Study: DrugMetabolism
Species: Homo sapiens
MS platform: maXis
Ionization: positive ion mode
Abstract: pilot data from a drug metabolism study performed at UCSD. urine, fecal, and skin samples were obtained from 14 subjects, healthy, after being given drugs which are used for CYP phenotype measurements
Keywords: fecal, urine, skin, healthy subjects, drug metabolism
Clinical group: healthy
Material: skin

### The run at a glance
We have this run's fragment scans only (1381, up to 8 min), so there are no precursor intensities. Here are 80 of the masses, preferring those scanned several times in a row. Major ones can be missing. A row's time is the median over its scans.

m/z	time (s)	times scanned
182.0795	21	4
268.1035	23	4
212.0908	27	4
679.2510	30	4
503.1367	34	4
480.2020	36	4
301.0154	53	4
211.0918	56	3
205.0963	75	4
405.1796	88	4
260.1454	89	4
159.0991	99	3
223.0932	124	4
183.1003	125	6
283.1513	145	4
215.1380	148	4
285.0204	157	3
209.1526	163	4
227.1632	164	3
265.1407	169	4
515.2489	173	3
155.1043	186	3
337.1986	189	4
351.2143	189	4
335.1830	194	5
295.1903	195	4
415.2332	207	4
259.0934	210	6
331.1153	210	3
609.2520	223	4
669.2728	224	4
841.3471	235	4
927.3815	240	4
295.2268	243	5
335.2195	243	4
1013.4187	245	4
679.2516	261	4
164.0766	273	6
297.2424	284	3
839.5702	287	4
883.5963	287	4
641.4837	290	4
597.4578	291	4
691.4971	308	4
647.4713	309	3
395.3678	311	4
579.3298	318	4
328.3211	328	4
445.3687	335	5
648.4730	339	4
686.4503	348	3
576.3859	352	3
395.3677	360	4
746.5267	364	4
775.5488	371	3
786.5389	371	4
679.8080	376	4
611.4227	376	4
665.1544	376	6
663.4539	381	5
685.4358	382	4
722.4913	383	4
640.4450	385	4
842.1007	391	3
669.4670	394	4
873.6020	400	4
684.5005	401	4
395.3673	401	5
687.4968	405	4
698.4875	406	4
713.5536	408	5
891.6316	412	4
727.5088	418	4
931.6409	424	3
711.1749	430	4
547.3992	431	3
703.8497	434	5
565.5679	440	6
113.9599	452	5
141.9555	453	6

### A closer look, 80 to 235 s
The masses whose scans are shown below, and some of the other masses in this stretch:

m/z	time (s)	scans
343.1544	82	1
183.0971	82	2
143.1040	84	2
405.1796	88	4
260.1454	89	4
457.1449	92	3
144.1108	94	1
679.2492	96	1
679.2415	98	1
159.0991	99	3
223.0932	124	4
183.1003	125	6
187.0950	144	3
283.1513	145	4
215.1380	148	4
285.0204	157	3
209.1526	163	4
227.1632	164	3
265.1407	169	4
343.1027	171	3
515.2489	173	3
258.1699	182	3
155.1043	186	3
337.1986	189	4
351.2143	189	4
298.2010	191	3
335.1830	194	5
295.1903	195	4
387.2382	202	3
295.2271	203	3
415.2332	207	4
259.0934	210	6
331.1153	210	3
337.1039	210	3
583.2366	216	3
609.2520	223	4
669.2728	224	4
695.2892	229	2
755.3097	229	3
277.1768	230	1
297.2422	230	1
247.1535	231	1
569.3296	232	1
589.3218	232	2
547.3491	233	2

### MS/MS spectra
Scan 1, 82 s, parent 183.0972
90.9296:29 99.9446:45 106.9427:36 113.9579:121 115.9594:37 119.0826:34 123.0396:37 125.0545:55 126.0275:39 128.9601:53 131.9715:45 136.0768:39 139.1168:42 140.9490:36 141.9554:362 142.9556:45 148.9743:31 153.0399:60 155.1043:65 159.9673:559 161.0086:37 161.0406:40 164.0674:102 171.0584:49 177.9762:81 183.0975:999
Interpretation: Likely inorganic or metal-containing ion. A better scan would help confirm this.

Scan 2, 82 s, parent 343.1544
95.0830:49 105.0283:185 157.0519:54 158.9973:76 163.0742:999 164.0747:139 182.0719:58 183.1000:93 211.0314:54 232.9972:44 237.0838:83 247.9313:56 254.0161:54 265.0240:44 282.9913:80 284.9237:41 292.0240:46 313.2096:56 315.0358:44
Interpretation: Likely Di(propylene glycol) dibenzoate, CC(COCC(C)OC(=O)c1ccccc1)OC(=O)c1ccccc1 or a close isomer (C20H22O5, [M+H]+). Likely class: Benzene and substituted derivatives. A better scan would help confirm this.
Structure candidates for C20H22O5 [M+H]+, most likely first: Di(propylene glycol) dibenzoate, CC(COCC(C)OC(=O)c1ccccc1)OC(=O)c1ccccc1: 0.39; 2-(2-benzoyloxypropoxy)propyl benzoate, CC(COC(=O)c1ccccc1)OCC(C)OC(=O)c1ccccc1: 0.09; 3-(3-benzoyloxypropoxy)propyl benzoate, O=C(OCCCOCCCOC(=O)c1ccccc1)c1ccccc1: 0.08; 2-(1-benzoyloxypropan-2-yloxy)propyl benzoate, CC(COC(=O)c1ccccc1)OC(C)COC(=O)c1ccccc1: 0.07; none of these: 0.37
Annotated peaks: 183.1000 C10H15O3+; 163.0742 C10H11O2+

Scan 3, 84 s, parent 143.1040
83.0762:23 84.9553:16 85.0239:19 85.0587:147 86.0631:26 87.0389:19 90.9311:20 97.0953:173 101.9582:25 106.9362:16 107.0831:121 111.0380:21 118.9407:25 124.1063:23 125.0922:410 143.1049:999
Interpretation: Best ion formula, uncertain: C6H16NaO2+. This ion alone may not settle the call.
Annotated peaks: 143.1049 precursor; 125.0922 C6H14NaO+ (loss of H2O); 85.0239 C2H6NaO2+ (loss of C4H10)

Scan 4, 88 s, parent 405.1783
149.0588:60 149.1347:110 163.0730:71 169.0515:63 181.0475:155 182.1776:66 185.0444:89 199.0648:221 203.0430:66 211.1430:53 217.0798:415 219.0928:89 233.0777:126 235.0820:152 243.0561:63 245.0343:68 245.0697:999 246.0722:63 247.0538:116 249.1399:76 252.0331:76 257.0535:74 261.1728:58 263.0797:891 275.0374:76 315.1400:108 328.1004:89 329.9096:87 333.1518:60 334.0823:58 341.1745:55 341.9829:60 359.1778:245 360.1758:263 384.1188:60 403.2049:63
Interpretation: Best ion formula, uncertain: C24H25N2O4+. A better scan would help confirm this.
Annotated peaks: 263.0797 C16H11N2O2+; 257.0535 C13H9N2O4+; 249.1399 C17H17N2+; 245.0697 C16H9N2O+; 233.0777 C13H13O4+; 219.0928 C15H11N2+; 203.0430 C10H7N2O3+; 181.0475 C9H9O4+; 163.0730 C10H11O2+; 149.0588 C9H9O2+

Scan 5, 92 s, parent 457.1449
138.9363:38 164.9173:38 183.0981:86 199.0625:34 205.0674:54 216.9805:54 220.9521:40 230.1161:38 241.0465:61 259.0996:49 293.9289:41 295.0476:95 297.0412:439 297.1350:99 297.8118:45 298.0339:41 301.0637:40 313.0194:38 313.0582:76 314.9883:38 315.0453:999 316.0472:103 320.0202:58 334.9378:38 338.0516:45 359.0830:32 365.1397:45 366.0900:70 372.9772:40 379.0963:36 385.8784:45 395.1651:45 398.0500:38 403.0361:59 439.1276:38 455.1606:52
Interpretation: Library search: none. No confident formula.

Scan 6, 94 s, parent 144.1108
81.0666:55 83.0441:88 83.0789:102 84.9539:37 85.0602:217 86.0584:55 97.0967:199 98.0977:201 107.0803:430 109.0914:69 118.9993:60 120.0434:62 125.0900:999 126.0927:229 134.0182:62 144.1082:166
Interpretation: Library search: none. No confident formula. By mass alone: 86.0584 C4H8NO+.

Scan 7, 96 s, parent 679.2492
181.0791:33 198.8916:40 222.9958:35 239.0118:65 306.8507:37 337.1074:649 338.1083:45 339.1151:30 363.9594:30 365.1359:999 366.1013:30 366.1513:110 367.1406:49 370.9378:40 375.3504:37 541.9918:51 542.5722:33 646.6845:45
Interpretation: Best ion formula, uncertain: C35H35N8O5S+. A better scan would help confirm this.
Structure candidates for C35H34N8O5S [M+H]+, most likely first: [C-]#[N+]C(=Cc1cc2c(s1)-c1ccc(N(C)CCOC(=O)NCc3ccc(COc4nc(N)nc5nc[nH]c45)cc3)cc1C2(C)C)C(=O)OC: 0.09; COC(=O)C(C#N)=Cc1cc2c(s1)-c1ccc(N(C)CCOC(=O)NCc3ccc(COc4nc(N)nc5nc[nH]c45)cc3)cc1C2(C)C: 0.04; none of these: 0.87

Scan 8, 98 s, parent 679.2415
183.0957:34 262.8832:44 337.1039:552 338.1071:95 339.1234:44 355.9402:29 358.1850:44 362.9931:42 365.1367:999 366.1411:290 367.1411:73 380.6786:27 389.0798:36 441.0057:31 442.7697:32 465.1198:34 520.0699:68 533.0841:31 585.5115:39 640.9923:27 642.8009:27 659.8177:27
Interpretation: Best ion formula, uncertain: C35H35N8O5S+. A better scan would help confirm this.
Structure candidates for C35H34N8O5S [M+H]+, most likely first: [C-]#[N+]C(=Cc1cc2c(s1)-c1ccc(N(C)CCOC(=O)NCc3ccc(COc4nc(N)nc5nc[nH]c45)cc3)cc1C2(C)C)C(=O)OC: 0.09; COC(=O)C(C#N)=Cc1cc2c(s1)-c1ccc(N(C)CCOC(=O)NCc3ccc(COc4nc(N)nc5nc[nH]c45)cc3)cc1C2(C)C: 0.04; none of these: 0.87
Annotated peaks: 520.0699 C27H14N5O5S+

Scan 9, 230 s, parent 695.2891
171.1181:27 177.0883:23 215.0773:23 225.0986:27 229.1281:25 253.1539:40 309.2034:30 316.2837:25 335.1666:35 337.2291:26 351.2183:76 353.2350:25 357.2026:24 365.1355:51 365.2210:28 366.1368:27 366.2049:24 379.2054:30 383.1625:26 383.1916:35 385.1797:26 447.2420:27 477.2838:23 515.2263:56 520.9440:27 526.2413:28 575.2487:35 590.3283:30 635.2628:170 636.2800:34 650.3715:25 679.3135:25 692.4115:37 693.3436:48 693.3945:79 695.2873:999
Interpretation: Best ion formula, uncertain: C32H48NaO15+. A better scan would help confirm this.
Annotated peaks: 695.2873 precursor; 635.2628 C30H44NaO13+ (loss of C2H4O2); 447.2420 C18H39O12+; 385.1797 C17H30NaO8+; 383.1916 C16H31O10+; 383.1625 C17H28NaO8+; 351.2183 C20H31O5+; 253.1539 C16H22NaO+; 215.0773 C6H15O8+; 177.0883 C9H14NaO2+

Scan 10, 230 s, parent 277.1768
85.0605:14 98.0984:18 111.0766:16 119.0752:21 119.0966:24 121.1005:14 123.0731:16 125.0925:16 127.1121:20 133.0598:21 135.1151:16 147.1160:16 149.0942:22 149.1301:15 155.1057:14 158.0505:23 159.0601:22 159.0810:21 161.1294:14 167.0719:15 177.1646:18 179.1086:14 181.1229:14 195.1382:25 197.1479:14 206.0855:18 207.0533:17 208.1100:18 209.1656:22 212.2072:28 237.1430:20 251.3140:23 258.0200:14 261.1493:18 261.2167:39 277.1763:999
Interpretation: Best ion formula, uncertain: C15H26NaO3+. A better scan would help confirm this.

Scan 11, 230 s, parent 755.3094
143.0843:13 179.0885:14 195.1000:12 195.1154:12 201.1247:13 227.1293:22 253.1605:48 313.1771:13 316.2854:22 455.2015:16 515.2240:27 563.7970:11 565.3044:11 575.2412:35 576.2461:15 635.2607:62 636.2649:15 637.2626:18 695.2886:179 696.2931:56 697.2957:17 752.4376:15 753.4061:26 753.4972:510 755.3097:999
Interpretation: Best ion formula, uncertain: C34H52NaO17+. A better scan would help confirm this.

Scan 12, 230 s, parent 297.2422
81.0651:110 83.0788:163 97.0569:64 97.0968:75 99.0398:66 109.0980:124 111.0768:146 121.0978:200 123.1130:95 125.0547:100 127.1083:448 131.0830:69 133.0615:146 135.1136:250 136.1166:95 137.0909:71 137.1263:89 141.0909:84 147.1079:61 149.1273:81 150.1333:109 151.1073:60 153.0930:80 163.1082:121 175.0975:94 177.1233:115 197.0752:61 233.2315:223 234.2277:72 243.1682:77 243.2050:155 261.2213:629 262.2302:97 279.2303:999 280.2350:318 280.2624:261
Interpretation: Composition C18H33O3+; not identified further. A better scan would help confirm this. Some main peaks are unassigned, so the spectrum may be mixed.

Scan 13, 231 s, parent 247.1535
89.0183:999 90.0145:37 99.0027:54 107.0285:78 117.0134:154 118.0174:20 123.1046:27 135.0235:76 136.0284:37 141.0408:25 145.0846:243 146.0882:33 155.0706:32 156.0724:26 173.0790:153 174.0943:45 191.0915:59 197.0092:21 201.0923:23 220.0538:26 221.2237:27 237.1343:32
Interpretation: Best ion formula, uncertain: C12H23O5+. A better scan would help confirm this. Some main peaks are unassigned, so the spectrum may be mixed.

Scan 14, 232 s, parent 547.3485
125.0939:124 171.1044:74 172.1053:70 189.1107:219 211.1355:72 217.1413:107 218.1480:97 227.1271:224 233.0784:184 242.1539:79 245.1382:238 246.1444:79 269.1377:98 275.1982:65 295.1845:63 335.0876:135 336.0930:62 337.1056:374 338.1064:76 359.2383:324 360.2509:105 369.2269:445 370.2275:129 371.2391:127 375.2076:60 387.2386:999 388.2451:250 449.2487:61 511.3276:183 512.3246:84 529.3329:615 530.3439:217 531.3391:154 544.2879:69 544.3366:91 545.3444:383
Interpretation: Best ion formula, uncertain: C28H51O10+.
Annotated peaks: 529.3329 C28H49O9+ (loss of H2O); 511.3276 C28H47O8+ (loss of 2 H2O); 449.2487 C25H37O7+; 387.2386 C20H35O7+; 371.2391 C20H35O6+; 369.2269 C20H33O6+; 359.2383 C19H35O6+; 275.1982 C18H27O2+; 269.1377 C14H21O5+; 245.1382 C12H21O5+; 233.0784 C13H13O4+; 227.1271 C12H19O4+; 217.1413 C11H21O4+; 189.1107 C9H17O4+; 125.0939 C8H13O+

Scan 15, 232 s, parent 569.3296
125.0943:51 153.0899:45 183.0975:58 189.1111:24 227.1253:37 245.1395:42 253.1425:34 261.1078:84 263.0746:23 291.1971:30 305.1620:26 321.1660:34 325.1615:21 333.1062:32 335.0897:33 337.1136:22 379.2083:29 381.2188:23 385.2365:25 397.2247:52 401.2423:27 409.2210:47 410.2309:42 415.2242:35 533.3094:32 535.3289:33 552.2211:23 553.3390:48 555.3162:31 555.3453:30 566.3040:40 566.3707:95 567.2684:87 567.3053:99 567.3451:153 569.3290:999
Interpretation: Best ion formula, uncertain: C30H49O10+. A better scan would help confirm this.

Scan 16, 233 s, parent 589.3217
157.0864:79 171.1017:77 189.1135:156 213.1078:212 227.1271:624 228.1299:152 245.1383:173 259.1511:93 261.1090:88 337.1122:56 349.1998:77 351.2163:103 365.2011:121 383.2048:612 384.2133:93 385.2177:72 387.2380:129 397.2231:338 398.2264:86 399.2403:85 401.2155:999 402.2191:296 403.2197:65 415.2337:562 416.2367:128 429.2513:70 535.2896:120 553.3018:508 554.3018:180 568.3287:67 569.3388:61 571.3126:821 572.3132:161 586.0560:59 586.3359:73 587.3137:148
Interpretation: Best ion formula, uncertain: C29H49O12+.
Annotated peaks: 571.3126 C29H47O11+ (loss of H2O); 553.3018 C29H45O10+ (loss of 2 H2O); 535.2896 C29H43O9+ (loss of 3 H2O); 415.2337 C21H35O8+; 401.2155 C20H33O8+; 399.2403 C21H35O7+; 397.2231 C21H33O7+; 387.2380 C20H35O7+; 385.2177 C20H33O7+; 383.2048 C20H31O7+; 351.2163 C20H31O5+; 349.1998 C20H29O5+; 337.1122 C13H21O10+; 261.1090 C15H17O4+; 259.1511 C13H23O5+; 245.1383 C12H21O5+; 227.1271 C12H19O4+; 171.1017 C9H15O3+; 157.0864 C8H13O3+

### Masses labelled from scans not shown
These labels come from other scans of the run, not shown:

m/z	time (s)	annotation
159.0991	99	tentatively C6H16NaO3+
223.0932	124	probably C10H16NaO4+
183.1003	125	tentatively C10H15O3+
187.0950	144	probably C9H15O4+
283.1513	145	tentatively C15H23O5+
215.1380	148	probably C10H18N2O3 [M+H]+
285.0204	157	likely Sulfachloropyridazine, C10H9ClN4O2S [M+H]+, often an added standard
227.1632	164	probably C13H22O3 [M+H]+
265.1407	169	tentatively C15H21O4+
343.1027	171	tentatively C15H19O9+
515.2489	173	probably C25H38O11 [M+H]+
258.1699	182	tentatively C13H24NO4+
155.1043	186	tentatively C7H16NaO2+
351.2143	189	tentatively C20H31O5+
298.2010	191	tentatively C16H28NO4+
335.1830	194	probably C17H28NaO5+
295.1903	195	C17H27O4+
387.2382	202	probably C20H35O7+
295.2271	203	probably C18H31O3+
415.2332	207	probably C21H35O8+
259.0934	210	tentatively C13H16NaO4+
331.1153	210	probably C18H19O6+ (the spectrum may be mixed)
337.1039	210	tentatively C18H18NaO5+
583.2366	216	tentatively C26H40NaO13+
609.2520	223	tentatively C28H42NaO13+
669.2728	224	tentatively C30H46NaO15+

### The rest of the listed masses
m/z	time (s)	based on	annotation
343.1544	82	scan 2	likely Di(propylene glycol) dibenzoate or an isomer, C20H22O5 [M+H]+, usually a lab contaminant
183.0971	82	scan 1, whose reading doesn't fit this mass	unlabelled
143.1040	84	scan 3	tentatively C6H16NaO2+
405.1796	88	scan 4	tentatively C24H25N2O4+
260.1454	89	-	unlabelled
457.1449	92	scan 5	unlabelled
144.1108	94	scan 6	unlabelled
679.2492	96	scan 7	tentatively C35H35N8O5S+
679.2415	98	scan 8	tentatively C35H35N8O5S+
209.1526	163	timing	probably [M+H-H2O]+ of the molecule that gives 227.1632 (C13H22O3)
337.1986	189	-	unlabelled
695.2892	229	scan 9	tentatively C32H48NaO15+
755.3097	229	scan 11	tentatively C34H52NaO17+
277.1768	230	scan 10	tentatively C15H26NaO3+
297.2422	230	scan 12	probably C18H33O3+ (the spectrum may be mixed)
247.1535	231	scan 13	tentatively C12H23O5+ (the spectrum may be mixed)
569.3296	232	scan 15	tentatively C30H49O10+
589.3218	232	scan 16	tentatively C29H49O12+
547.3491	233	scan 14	tentatively C28H51O10+

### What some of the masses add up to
- At 164 s, 2 masses probably come from one molecule, C13H22O3: 227.1632 [M+H]+ and 209.1526 [M+H-H2O]+.